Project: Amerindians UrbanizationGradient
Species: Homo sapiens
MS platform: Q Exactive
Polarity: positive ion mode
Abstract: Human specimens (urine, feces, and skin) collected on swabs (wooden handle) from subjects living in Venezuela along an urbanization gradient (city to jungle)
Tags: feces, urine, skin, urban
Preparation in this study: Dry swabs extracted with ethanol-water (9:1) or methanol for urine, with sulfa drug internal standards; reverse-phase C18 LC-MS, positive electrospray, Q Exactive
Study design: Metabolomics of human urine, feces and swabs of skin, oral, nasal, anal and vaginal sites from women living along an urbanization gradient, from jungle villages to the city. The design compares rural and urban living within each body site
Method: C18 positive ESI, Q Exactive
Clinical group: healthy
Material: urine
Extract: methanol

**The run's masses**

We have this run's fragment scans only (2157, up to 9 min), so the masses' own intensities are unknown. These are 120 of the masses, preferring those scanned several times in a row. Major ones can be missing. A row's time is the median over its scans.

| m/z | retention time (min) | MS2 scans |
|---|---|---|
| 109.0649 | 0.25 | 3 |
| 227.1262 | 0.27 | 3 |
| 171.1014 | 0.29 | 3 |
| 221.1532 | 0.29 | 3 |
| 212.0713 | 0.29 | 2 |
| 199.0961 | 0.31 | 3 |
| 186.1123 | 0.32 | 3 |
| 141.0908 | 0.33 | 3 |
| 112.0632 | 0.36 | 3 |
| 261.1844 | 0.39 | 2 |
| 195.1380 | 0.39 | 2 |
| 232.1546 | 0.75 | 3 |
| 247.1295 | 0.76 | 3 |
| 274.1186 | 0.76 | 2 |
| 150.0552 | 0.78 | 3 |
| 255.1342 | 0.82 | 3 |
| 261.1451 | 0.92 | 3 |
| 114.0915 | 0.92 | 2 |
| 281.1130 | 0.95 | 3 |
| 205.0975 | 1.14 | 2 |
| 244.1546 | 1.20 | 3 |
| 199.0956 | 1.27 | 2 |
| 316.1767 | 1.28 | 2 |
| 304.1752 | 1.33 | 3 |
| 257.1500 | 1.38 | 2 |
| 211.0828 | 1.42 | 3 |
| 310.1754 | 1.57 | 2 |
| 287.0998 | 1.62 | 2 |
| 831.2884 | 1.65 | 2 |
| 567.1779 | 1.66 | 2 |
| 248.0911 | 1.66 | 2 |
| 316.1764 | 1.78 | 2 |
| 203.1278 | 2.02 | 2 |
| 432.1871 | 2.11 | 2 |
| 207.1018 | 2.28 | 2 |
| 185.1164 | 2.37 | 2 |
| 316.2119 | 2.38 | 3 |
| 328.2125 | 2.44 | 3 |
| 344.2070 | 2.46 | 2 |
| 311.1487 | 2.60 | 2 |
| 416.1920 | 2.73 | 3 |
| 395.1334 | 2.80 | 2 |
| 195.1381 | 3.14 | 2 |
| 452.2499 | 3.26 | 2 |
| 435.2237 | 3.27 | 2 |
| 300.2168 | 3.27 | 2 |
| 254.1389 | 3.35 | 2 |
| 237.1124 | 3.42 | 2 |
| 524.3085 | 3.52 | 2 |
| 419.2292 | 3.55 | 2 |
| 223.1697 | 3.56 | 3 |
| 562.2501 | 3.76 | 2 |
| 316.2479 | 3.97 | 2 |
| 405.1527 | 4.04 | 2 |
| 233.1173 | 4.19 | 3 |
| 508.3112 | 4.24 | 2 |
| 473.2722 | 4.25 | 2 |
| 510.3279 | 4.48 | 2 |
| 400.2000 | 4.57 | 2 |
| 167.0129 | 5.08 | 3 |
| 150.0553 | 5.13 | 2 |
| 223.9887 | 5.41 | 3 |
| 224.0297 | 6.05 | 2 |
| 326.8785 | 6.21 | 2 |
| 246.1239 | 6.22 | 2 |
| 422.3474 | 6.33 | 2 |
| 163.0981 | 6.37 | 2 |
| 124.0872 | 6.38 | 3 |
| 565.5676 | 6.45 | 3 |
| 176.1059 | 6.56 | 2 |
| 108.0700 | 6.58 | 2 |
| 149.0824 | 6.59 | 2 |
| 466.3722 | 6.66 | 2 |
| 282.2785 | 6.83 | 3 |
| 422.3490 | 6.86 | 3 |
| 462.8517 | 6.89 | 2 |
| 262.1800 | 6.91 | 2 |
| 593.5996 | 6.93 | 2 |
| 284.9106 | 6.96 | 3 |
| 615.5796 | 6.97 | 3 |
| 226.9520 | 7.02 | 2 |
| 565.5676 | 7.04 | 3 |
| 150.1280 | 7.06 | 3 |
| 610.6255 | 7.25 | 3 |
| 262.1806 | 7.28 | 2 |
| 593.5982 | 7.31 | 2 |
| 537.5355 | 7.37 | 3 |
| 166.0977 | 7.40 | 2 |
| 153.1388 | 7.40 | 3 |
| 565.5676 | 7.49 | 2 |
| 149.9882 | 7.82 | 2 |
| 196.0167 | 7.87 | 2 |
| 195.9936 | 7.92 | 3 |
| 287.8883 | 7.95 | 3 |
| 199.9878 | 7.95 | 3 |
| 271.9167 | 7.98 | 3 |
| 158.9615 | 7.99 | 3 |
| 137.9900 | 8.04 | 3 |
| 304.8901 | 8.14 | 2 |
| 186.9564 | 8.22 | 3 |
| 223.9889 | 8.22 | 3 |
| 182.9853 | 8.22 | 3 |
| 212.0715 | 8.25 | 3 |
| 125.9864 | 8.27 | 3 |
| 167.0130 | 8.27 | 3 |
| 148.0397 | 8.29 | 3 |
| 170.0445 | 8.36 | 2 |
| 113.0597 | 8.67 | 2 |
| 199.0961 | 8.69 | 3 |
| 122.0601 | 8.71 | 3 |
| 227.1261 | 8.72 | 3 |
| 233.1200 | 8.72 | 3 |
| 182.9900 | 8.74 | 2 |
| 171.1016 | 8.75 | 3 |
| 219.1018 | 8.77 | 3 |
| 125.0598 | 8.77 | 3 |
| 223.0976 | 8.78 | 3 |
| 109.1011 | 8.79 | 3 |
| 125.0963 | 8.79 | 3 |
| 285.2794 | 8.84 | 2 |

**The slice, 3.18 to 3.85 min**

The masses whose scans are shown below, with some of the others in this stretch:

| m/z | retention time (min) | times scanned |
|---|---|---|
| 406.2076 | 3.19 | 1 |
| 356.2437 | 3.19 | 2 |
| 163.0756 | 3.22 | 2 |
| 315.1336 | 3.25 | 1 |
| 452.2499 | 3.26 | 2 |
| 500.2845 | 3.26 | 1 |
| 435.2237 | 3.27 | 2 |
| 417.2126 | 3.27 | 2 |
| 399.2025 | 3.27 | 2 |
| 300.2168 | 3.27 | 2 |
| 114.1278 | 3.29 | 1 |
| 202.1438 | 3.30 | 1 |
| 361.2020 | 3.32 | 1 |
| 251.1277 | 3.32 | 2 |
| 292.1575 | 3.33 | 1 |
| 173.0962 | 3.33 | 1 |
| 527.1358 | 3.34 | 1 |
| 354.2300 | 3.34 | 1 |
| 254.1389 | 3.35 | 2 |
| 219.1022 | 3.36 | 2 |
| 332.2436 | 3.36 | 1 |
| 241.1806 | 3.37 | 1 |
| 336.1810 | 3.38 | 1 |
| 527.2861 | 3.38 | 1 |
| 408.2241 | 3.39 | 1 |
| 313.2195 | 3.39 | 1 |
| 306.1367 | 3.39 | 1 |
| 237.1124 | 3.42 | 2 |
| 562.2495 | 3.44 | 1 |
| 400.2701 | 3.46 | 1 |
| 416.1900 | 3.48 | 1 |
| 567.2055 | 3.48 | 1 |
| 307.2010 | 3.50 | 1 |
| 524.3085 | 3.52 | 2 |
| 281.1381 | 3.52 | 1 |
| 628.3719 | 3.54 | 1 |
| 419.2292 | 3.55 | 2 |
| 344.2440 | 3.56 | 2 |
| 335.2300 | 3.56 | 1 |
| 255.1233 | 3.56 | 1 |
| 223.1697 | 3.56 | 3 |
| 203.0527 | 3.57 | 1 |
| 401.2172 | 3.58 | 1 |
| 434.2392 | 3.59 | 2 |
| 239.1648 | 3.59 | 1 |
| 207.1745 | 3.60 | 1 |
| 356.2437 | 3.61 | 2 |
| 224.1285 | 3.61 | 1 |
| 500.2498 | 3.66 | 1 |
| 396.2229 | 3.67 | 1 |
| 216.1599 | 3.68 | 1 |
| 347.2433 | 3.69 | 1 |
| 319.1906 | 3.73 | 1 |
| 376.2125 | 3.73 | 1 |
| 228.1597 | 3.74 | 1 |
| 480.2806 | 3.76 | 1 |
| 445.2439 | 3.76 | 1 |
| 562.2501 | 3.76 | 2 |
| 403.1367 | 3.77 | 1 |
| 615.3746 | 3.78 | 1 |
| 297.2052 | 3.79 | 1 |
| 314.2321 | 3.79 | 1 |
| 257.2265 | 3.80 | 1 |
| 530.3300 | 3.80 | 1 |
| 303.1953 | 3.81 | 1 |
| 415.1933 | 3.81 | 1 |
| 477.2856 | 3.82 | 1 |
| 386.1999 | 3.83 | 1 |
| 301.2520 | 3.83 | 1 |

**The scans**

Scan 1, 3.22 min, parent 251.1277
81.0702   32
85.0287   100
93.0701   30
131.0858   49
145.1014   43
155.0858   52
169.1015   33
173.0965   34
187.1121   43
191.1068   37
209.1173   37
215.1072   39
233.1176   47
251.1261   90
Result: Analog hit: parthenolide | C=C1C(=O)OC2C1CCC(C)=CCCC1(C)OC21 | [M+H]+ | delta +1.9793 | +O -CH2. So [M+H]+ of C14H18O4. The scaffold is a hypothesis.
Assigned peaks: 251.1261 = precursor | 233.1176 = C14H17O3+ loss of H2O | 215.1072 = C14H15O2+ loss of 2 H2O | 191.1068 = C12H15O2+ loss of C2H4O2 | 187.1121 = C13H15O+ loss of CH2O2 + H2O | 173.0965 = C12H13O+ loss of C2H6O3 | 155.0858 = C12H11+ | 145.1014 = C11H13+ | 131.0858 = C10H11+ | 93.0701 = C7H9+ | 81.0702 = C6H9+

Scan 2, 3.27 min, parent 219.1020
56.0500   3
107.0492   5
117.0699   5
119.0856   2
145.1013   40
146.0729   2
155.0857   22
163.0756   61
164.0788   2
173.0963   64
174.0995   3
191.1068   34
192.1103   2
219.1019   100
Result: The ion is C13H15O3+. Class: Phenylpropanoic acids.
Assigned peaks: 219.1019 = precursor | 191.1068 = C12H15O2+ loss of CO | 173.0963 = C12H13O+ loss of CH2O2 | 163.0756 = C10H11O2+ loss of C3H4O | 155.0857 = C12H11+ loss of CH2O2 + H2O | 145.1013 = C11H13+ loss of C2H2O3 | 117.0699 = C9H9+ | 107.0492 = C7H7O+

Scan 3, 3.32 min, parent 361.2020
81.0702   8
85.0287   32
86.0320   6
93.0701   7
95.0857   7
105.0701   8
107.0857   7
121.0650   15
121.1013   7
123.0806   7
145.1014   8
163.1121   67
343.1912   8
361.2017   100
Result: Likely formula C21H28O5 ([M+H]+, ion C21H29O5+).
Structure candidates for C21H28O5 [M+H]+, most likely first: Cortisone, CC12CCC(=O)C=C1CCC1C2C(=O)CC2(C)C1CCC2(O)C(=O)CO, p=33% | CC12CCC(=O)C=C1CCC1C2C(=O)CC2(C)C(C(=O)CO)CCC12O, p=5% | CC(=O)C1CCC2C3CCC4=CC(=O)C(O)(O)CC4(C)C3C(=O)CC12C, p=5% | not listed, p=57%
Assigned peaks: 361.2017 = precursor | 343.1912 = C21H27O4+ loss of H2O | 163.1121 = C11H15O+ | 145.1014 = C11H13+ | 123.0806 = C8H11O+ | 121.1013 = C9H13+ | 121.0650 = C8H9O+ | 107.0857 = C8H11+ | 105.0701 = C8H9+ | 95.0857 = C7H11+ | 93.0701 = C7H9+ | 85.0287 = C4H5O2+ | 81.0702 = C6H9+

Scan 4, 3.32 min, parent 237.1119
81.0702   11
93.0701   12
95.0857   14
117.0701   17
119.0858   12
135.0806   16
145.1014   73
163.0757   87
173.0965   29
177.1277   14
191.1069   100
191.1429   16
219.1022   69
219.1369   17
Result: Likely formula C13H16O4 ([M+H]+, ion C13H17O4+).
Assigned peaks: 219.1022 = C13H15O3+ loss of H2O | 191.1069 = C12H15O2+ loss of CH2O2 | 173.0965 = C12H13O+ loss of CH2O2 + H2O | 163.0757 = C10H11O2+ loss of C3H6O2 | 145.1014 = C11H13+ loss of C2H4O4 | 135.0806 = C9H11O+ | 119.0858 = C9H11+ | 117.0701 = C9H9+ | 95.0857 = C7H11+ | 93.0701 = C7H9+ | 81.0702 = C6H9+

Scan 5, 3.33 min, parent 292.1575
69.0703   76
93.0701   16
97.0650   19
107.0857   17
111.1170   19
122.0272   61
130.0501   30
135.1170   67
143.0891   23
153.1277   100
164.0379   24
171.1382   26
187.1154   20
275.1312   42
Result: The ion is C13H26NO4S+. Class: Carboxylic acids and derivatives.
Assigned peaks: 275.1312 = C13H23O4S+ loss of NH3 | 187.1154 = C10H19OS+ | 171.1382 = C10H19O2+ | 164.0379 = C5H10NO3S+ | 153.1277 = C10H17O+ | 143.0891 = C8H15S+ | 135.1170 = C10H15+ | 130.0501 = C5H8NO3+ | 122.0272 = C3H8NO2S+ | 111.1170 = C8H15+ | 107.0857 = C8H11+ | 97.0650 = C6H9O+ | 93.0701 = C7H9+ | 69.0703 = C5H9+

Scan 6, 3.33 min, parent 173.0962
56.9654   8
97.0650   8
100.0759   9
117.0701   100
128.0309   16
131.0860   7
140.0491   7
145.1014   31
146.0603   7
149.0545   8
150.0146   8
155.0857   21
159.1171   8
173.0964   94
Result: The ion is C12H13O+.
Assigned peaks: 173.0964 = precursor | 155.0857 = C12H11+ loss of H2O | 145.1014 = C11H13+ loss of CO | 131.0860 = C10H11+ loss of C2H2O | 117.0701 = C9H9+ loss of C3H4O | 97.0650 = C6H9O+ loss of C6H4

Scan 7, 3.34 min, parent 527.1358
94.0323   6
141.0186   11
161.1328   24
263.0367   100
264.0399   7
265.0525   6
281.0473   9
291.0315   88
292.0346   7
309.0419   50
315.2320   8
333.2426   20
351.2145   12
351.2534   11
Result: Low-mass fragments fit 161.1328 C12H17+. Candidate ion formulas, none certain: C19H31N2O11S2+ 0.46.

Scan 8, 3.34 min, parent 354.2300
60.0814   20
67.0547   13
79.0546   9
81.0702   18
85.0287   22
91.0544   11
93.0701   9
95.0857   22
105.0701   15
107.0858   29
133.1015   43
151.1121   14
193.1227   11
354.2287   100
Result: Likely formula C19H31NO5 ([M+H]+, ion C19H32NO5+). Class: Fatty Acyls.
Structure candidates for C19H31NO5 [M+H]+, most likely first: CCC=CCC1C(=O)CCC1CC(=O)OC(CC(=O)[O-])C[N+](C)(C)C (in silico), p=18% | not listed, p=82%
Assigned peaks: 354.2287 = precursor | 193.1227 = C12H17O2+ | 151.1121 = C10H15O+ | 133.1015 = C10H13+ | 107.0858 = C8H11+ | 105.0701 = C8H9+ | 95.0857 = C7H11+ | 93.0701 = C7H9+ | 91.0544 = C7H7+ | 85.0287 = C4H5O2+ | 81.0702 = C6H9+ | 79.0546 = C6H7+ | 67.0547 = C5H7+ | 60.0814 = C3H10N+

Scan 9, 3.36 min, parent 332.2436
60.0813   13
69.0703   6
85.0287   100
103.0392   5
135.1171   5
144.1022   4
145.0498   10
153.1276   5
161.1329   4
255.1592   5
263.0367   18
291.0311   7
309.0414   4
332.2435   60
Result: acylcarnitine; CAR 10:0;O; C17H33NO5; [M+H]+. The places of the oxygens and of any double bond are not determined.
Assigned peaks: 332.2435 = precursor | 255.1592 = C14H23O4+ | 161.1329 = C12H17+ | 153.1276 = C10H17O+ | 145.0498 = C6H9O4+ | 135.1171 = C10H15+ | 103.0392 = C4H7O3+ | 85.0287 = C4H5O2+ | 69.0703 = C5H9+ | 60.0813 = C3H10N+

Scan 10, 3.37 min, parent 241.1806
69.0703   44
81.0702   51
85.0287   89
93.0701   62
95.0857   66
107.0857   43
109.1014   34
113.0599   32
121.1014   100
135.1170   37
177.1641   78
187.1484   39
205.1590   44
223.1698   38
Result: The ion is C14H25O3+.
Assigned peaks: 223.1698 = C14H23O2+ loss of H2O | 205.1590 = C14H21O+ loss of 2 H2O | 187.1484 = C14H19+ loss of 3 H2O | 177.1641 = C13H21+ loss of CH2O2 + H2O | 135.1170 = C10H15+ | 121.1014 = C9H13+ | 113.0599 = C6H9O2+ | 109.1014 = C8H13+ | 107.0857 = C8H11+ | 95.0857 = C7H11+ | 93.0701 = C7H9+ | 85.0287 = C4H5O2+ | 81.0702 = C6H9+ | 69.0703 = C5H9+

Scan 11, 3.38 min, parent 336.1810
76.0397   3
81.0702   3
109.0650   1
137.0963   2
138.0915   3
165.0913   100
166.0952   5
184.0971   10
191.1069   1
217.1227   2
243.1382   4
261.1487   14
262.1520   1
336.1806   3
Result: Likely formula C18H25NO5 ([M+H]+, ion C18H26NO5+). Class: Carboxylic acids and derivatives.
Structure candidates for C18H25NO5 [M+H]+, most likely first: alpha-CEHC glycine, Cc1c(C)c2c(c(C)c1O)CCC(C)(CCC(=O)NCC(=O)O)O2, p=47% | not listed, p=53%
Assigned peaks: 336.1806 = precursor | 261.1487 = C16H21O3+ loss of C2H5NO2 | 243.1382 = C16H19O2+ loss of C2H7NO3 | 184.0971 = C9H14NO3+ | 165.0913 = C10H13O2+

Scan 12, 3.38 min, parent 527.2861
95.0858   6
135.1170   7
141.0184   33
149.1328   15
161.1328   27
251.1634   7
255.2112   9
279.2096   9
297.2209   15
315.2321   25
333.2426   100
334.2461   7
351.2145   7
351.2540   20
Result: Likely formula C27H42O10 ([M+H]+, ion C27H43O10+). Class: Steroids and steroid derivatives.
Structure candidates for C27H42O10 [M+H]+, most likely first: CC12CC(=O)C3C(CCC4CC(OC5OC(C(=O)O)C(O)C(O)C5O)CCC43C)C1CCC2C(O)CO, p=8% | CC12CCC(O)CC1CCC1C2CCC2(C)C1CCC2(O)C(=O)COC1OC(C(=O)O)C(O)C(O)C1O, p=4% | not listed, p=88%
Assigned peaks: 351.2540 = C21H35O4+ | 333.2426 = C21H33O3+ | 315.2321 = C21H31O2+ | 297.2209 = C21H29O+ | 279.2096 = C21H27+ | 255.2112 = C19H27+ | 251.1634 = C15H23O3+ | 161.1328 = C12H17+ | 149.1328 = C11H17+ | 141.0184 = C6H5O4+ | 135.1170 = C10H15+ | 95.0858 = C7H11+

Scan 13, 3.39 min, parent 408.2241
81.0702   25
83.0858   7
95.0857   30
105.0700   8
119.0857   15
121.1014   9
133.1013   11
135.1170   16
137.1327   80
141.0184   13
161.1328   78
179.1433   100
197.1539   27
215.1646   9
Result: Likely formula C18H30O9 ([M+NH4]+, ion C18H34NO9+).
Assigned peaks: 215.1646 = C12H23O3+ | 197.1539 = C12H21O2+ | 179.1433 = C12H19O+ | 161.1328 = C12H17+ | 141.0184 = C6H5O4+ | 137.1327 = C10H17+ | 135.1170 = C10H15+ | 133.1013 = C10H13+ | 121.1014 = C9H13+ | 119.0857 = C9H11+ | 105.0700 = C8H9+ | 95.0857 = C7H11+ | 83.0858 = C6H11+ | 81.0702 = C6H9+

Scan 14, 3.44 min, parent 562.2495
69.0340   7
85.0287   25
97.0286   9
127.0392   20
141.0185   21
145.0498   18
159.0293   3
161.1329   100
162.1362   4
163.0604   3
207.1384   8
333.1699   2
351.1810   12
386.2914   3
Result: Likely formula C25H36O13 ([M+NH4]+, ion C25H40NO13+). Class: Organooxygen compounds. This scan alone may not settle the call.
Assigned peaks: 351.1810 = C19H27O6+ | 207.1384 = C13H19O2+ | 161.1329 = C12H17+ | 145.0498 = C6H9O4+ | 141.0185 = C6H5O4+ | 127.0392 = C6H7O3+ | 97.0286 = C5H5O2+ | 85.0287 = C4H5O2+ | 69.0340 = C4H5O+

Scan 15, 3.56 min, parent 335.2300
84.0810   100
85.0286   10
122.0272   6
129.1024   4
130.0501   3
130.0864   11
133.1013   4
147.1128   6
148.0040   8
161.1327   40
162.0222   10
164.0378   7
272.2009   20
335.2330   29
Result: Low-mass fragments fit 147.1128 C6H15N2O2+, 85.0286 C4H5O2+, 84.0810 C5H10N+. Often a marker: 84.0810 (lysine or pipecolate immonium); isomers are possible. Candidate ion formulas, none certain: C14H31N4O5+ 0.20.

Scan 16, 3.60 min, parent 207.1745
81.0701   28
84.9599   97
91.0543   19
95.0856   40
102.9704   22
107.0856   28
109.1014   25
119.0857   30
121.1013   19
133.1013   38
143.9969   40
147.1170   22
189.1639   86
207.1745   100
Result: The ion is C14H23O+.
Assigned peaks: 207.1745 = precursor | 189.1639 = C14H21+ loss of H2O | 147.1170 = C11H15+ loss of C3H8O | 133.1013 = C10H13+ loss of C4H10O | 121.1013 = C9H13+ loss of C5H10O | 119.0857 = C9H11+ loss of C5H12O | 109.1014 = C8H13+ loss of C6H10O | 107.0856 = C8H11+ | 95.0856 = C7H11+ | 91.0543 = C7H7+ | 81.0701 = C6H9+

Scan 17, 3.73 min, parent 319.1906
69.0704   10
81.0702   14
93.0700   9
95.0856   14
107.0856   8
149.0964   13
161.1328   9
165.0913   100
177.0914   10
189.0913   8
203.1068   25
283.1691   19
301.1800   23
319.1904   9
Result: The ion is C19H27O4+.
Assigned peaks: 319.1904 = precursor | 301.1800 = C19H25O3+ loss of H2O | 283.1691 = C19H23O2+ loss of 2 H2O | 203.1068 = C13H15O2+ | 189.0913 = C12H13O2+ | 177.0914 = C11H13O2+ | 165.0913 = C10H13O2+ | 161.1328 = C12H17+ | 149.0964 = C10H13O+ | 107.0856 = C8H11+ | 95.0856 = C7H11+ | 93.0700 = C7H9+ | 81.0702 = C6H9+ | 69.0704 = C5H9+

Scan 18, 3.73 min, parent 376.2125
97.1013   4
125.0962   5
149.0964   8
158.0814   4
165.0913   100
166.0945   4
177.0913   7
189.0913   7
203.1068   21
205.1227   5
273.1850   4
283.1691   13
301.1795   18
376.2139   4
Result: The ion is C21H30NO5+.
Assigned peaks: 376.2139 = precursor | 301.1795 = C19H25O3+ loss of C2H5NO2 | 283.1691 = C19H23O2+ loss of C2H7NO3 | 273.1850 = C18H25O2+ | 205.1227 = C13H17O2+ | 203.1068 = C13H15O2+ | 189.0913 = C12H13O2+ | 177.0913 = C11H13O2+ | 165.0913 = C10H13O2+ | 158.0814 = C7H12NO3+ | 149.0964 = C10H13O+ | 125.0962 = C8H13O+ | 97.1013 = C7H13+

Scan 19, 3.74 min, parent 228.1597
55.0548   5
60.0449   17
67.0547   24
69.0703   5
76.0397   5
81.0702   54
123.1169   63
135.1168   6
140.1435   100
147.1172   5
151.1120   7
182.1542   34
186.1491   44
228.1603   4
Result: Likely formula C12H21NO3 ([M+H]+, ion C12H22NO3+). Class: Carboxylic acids and derivatives.
Structure candidates for C12H21NO3 [M+H]+, most likely first: CCCCCC=CCC(NC(C)=O)C(=O)O (in silico), p=13% | not listed, p=87%
Assigned peaks: 228.1603 = precursor | 186.1491 = C10H20NO2+ loss of C2H2O | 182.1542 = C11H20NO+ loss of CH2O2 | 151.1120 = C10H15O+ loss of C2H7NO2 | 147.1172 = C11H15+ | 140.1435 = C9H18N+ loss of C3H4O3 | 135.1168 = C10H15+ loss of C2H7NO3 | 123.1169 = C9H15+ | 81.0702 = C6H9+ | 76.0397 = C2H6NO2+ | 69.0703 = C5H9+ | 67.0547 = C5H7+ | 60.0449 = C2H6NO+ | 55.0548 = C4H7+

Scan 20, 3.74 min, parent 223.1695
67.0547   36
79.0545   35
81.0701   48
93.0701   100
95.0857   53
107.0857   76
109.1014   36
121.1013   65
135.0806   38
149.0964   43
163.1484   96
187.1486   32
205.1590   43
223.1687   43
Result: The ion is C14H23O2+.
Assigned peaks: 223.1687 = precursor | 205.1590 = C14H21O+ loss of H2O | 187.1486 = C14H19+ loss of 2 H2O | 163.1484 = C12H19+ loss of C2H4O2 | 149.0964 = C10H13O+ loss of C4H10O | 135.0806 = C9H11O+ loss of C5H12O | 121.1013 = C9H13+ | 109.1014 = C8H13+ | 107.0857 = C8H11+ | 95.0857 = C7H11+ | 93.0701 = C7H9+ | 81.0701 = C6H9+ | 79.0545 = C6H7+ | 67.0547 = C5H7+

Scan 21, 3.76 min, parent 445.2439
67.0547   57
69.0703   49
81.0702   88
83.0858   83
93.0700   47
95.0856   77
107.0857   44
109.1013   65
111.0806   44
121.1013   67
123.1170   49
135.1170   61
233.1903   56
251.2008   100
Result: The ion is C22H37O9+.
Assigned peaks: 251.2008 = C16H27O2+ | 233.1903 = C16H25O+ | 135.1170 = C10H15+ | 123.1170 = C9H15+ | 121.1013 = C9H13+ | 111.0806 = C7H11O+ | 109.1013 = C8H13+ | 107.0857 = C8H11+ | 95.0856 = C7H11+ | 93.0700 = C7H9+ | 83.0858 = C6H11+ | 81.0702 = C6H9+ | 69.0703 = C5H9+ | 67.0547 = C5H7+

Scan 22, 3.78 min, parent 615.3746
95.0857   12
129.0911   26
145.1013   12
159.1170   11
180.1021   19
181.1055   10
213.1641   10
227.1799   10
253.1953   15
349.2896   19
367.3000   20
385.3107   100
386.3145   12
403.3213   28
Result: Likely formula C32H54O11 ([M+H]+, ion C32H55O11+). Class: Steroids and steroid derivatives.
Assigned peaks: 403.3213 = C26H43O3+ | 385.3107 = C26H41O2+ | 253.1953 = C19H25+ | 227.1799 = C17H23+ | 213.1641 = C16H21+ | 159.1170 = C12H15+ | 145.1013 = C11H13+ | 129.0911 = C7H13O2+ | 95.0857 = C7H11+

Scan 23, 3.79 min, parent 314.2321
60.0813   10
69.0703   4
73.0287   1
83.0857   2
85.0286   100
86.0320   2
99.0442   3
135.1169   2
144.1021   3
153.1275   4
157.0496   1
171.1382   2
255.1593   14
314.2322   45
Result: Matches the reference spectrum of CAR 10:1: C17H32NO4, ion [M]+. (acylcarnitine).
Assigned peaks: 314.2322 = precursor | 255.1593 = C14H23O4+ loss of C3H9N | 153.1275 = C10H17O+ | 135.1169 = C10H15+ | 85.0286 = C4H5O2+ | 60.0813 = C3H10N+

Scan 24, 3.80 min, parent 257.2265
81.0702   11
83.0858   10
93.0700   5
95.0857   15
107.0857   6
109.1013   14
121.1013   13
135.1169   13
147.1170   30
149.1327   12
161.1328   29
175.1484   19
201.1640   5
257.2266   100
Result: The ion is C19H29+. Class: Steroids and steroid derivatives.
Structure candidates, most likely first: Androstane-3,17-diol, CC12CCC3C(CCC4CC(O)CCC43C)C1CCC2O as [M+H-2H2O]+, p=10% | CC12CCCC1C1CC=C3CC(O)CCC3(C)C1CC2 as [M+H-H2O]+, p=9% | CC12CCCC=C1CCC1C2CCC2(C)C(O)CCC12 as [M+H-H2O]+, p=9% | not listed, p=72%
Assigned peaks: 257.2266 = precursor | 201.1640 = C15H21+ loss of C4H8 | 175.1484 = C13H19+ loss of C6H10 | 161.1328 = C12H17+ loss of C7H12 | 149.1327 = C11H17+ | 147.1170 = C11H15+ | 135.1169 = C10H15+ | 121.1013 = C9H13+ | 109.1013 = C8H13+ | 107.0857 = C8H11+ | 95.0857 = C7H11+ | 93.0700 = C7H9+ | 83.0858 = C6H11+ | 81.0702 = C6H9+

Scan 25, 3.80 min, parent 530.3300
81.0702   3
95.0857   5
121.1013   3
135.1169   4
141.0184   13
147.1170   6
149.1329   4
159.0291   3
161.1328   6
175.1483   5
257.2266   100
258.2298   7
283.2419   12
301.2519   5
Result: Likely formula C27H44O9 ([M+NH4]+, ion C27H48NO9+). Class: Steroids and steroid derivatives.
Structure candidates for C27H44O9 [M+NH4]+, most likely first: Pregnanetriol 3a-O-b-glucuronide, CC(O)C1(O)CCC2C3CCC4CC(OC5OC(C(=O)O)C(O)C(O)C5O)CCC4(C)C3CCC21C, p=36% | CC(O)C1CCC2C3CC(OC4OC(C(=O)O)C(O)C(O)C4O)C4CC(O)CCC4(C)C3CCC12C, p=7% | CC(O)C1CCC2C3CC(O)C4CC(OC5OC(C(=O)O)C(O)C(O)C5O)CCC4(C)C3CCC12C, p=6% | CC12CCC(O)CC1CCC1C2CCC2(C)C(C(CO)OC3OC(C(=O)O)C(O)C(O)C3O)CCC12, p=4% | not listed, p=47%
Assigned peaks: 301.2519 = C21H33O+ | 283.2419 = C21H31+ | 257.2266 = C19H29+ | 175.1483 = C13H19+ | 161.1328 = C12H17+ | 147.1170 = C11H15+ | 141.0184 = C6H5O4+ | 95.0857 = C7H11+

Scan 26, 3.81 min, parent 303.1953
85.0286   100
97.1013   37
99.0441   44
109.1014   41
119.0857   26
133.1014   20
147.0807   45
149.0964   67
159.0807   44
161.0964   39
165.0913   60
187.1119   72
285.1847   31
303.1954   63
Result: The ion is C19H27O3+.
Assigned peaks: 303.1954 = precursor | 285.1847 = C19H25O2+ loss of H2O | 187.1119 = C13H15O+ | 165.0913 = C10H13O2+ | 161.0964 = C11H13O+ | 159.0807 = C11H11O+ | 149.0964 = C10H13O+ | 147.0807 = C10H11O+ | 133.1014 = C10H13+ | 119.0857 = C9H11+ | 109.1014 = C8H13+ | 99.0441 = C5H7O2+ | 97.1013 = C7H13+ | 85.0286 = C4H5O2+

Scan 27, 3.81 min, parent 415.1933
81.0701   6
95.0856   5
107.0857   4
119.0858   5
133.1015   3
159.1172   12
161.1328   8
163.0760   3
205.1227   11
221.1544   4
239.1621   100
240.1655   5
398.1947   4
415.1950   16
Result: Tentative composition C18H32NaO9+.
Assigned peaks: 415.1950 = precursor | 239.1621 = C12H24NaO3+ | 205.1227 = C13H17O2+ | 161.1328 = C12H17+ | 159.1172 = C12H15+ | 119.0858 = C9H11+ | 95.0856 = C7H11+ | 81.0701 = C6H9+

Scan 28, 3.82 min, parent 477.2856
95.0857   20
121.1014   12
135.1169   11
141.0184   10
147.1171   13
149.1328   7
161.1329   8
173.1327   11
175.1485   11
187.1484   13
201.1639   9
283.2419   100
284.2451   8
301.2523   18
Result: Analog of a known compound (CC(C(=O)Oc1coc(CO)cc1=O)C1CCC2C3CCC4CC(O)CCC4(C)C3CC(O)C12C); mass difference -12.0000, -C. Ion C27H41O7+, neutral C27H40O7. The link is tentative.
Assigned peaks: 301.2523 = C21H33O+ | 283.2419 = C21H31+ | 201.1639 = C15H21+ | 187.1484 = C14H19+ | 175.1485 = C13H19+ | 173.1327 = C13H17+ | 161.1329 = C12H17+ | 149.1328 = C11H17+ | 147.1171 = C11H15+ | 135.1169 = C10H15+ | 121.1014 = C9H13+ | 95.0857 = C7H11+

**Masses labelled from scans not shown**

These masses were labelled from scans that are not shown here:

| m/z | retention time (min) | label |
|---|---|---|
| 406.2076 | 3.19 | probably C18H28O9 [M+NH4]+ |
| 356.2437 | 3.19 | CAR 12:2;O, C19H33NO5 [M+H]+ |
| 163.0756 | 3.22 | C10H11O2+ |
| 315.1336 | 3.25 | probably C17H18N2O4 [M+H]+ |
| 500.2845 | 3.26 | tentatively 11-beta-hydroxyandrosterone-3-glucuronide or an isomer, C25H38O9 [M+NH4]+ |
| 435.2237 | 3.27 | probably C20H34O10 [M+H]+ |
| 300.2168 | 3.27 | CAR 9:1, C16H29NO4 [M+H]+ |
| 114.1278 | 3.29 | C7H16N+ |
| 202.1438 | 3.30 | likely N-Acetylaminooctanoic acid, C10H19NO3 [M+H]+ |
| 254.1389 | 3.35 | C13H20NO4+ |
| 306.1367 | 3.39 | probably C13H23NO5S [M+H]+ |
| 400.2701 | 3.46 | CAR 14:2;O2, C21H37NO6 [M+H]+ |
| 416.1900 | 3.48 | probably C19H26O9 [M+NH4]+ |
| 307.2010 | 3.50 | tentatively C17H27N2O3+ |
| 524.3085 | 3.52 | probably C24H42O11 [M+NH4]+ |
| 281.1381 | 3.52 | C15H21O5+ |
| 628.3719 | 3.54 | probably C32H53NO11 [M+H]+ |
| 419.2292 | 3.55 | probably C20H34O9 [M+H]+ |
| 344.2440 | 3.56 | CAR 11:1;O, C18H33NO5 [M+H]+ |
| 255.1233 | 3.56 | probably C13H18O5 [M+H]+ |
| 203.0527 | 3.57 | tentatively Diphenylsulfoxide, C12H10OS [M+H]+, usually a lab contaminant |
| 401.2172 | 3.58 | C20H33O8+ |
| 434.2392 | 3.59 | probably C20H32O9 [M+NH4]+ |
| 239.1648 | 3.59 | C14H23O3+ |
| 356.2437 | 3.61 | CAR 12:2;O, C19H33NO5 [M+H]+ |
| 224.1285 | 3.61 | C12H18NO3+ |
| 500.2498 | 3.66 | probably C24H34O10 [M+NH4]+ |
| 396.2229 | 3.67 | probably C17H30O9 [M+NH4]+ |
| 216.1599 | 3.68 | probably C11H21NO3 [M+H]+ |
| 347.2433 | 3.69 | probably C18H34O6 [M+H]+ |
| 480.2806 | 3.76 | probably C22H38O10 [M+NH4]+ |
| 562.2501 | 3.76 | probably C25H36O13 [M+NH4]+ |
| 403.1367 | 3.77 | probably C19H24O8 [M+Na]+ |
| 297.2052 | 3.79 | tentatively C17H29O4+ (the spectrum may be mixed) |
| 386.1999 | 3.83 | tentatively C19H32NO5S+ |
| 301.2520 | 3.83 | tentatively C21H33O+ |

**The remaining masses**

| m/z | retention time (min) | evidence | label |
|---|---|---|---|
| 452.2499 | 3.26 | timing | probably [M+NH4]+ of the molecule that gives 435.2237 (C20H34O10) |
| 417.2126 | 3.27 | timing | probably [M+H-H2O]+ of the molecule that gives 435.2237 (C20H34O10) |
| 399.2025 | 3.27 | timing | probably [M+H-2H2O]+ of the molecule that gives 435.2237 (C20H34O10) |
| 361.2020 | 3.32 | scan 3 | probably C21H28O5 [M+H]+ |
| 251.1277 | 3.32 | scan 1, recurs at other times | probably C14H18O4 [M+H]+ (perhaps background, or a peak's tail) |
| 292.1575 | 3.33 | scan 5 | C13H26NO4S+ |
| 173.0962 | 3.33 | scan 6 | C12H13O+ |
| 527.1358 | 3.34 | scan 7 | unknown |
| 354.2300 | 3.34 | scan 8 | probably C19H31NO5 [M+H]+ |
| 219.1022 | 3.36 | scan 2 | C13H15O3+ |
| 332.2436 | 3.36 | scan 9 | CAR 10:0;O, C17H33NO5 [M+H]+ |
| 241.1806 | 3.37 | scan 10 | C14H25O3+ |
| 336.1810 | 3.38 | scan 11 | probably C18H25NO5 [M+H]+ |
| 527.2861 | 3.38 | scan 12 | probably C27H42O10 [M+H]+ |
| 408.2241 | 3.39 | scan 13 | probably C18H30O9 [M+NH4]+ |
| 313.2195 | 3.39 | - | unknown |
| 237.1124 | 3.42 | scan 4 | probably C13H16O4 [M+H]+ |
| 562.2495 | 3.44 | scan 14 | probably C25H36O13 [M+NH4]+ |
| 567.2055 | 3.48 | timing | probably [M+Na]+ of the molecule that gives 562.2495 (C25H36O13) |
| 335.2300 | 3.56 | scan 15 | unknown |
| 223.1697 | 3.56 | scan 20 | C14H23O2+ |
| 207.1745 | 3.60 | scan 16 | C14H23O+ |
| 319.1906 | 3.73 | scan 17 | C19H27O4+ |
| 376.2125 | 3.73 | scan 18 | C21H30NO5+ |
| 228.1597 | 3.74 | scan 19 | probably C12H21NO3 [M+H]+ |
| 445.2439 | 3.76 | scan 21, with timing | probably [M+H-H2O]+ of the molecule that gives 480.2806 (C22H38O10) |
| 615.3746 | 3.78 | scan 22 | probably C32H54O11 [M+H]+ |
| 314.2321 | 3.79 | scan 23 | putatively CAR 10:1, C17H32NO4 [M]+ |
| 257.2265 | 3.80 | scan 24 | C19H29+ |
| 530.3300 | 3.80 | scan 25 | probably C27H44O9 [M+NH4]+ |
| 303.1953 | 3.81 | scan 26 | C19H27O3+ |
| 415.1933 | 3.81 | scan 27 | tentatively C18H32NaO9+ |
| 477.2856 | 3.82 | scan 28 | C27H41O7+ |

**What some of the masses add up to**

- At 3.27 min, 4 masses probably come from one molecule, C20H34O10: 435.2237 [M+H]+, 452.2499 [M+NH4]+, 417.2126 [M+H-H2O]+ and 399.2025 [M+H-2H2O]+.
- At 3.44 min, 2 masses probably come from one molecule, C25H36O13: 562.2495 [M+NH4]+ and 567.2055 [M+Na]+.
- At 3.76 min, 2 masses probably come from one molecule, C22H38O10: 480.2806 [M+NH4]+ and 445.2439 [M+H-H2O]+.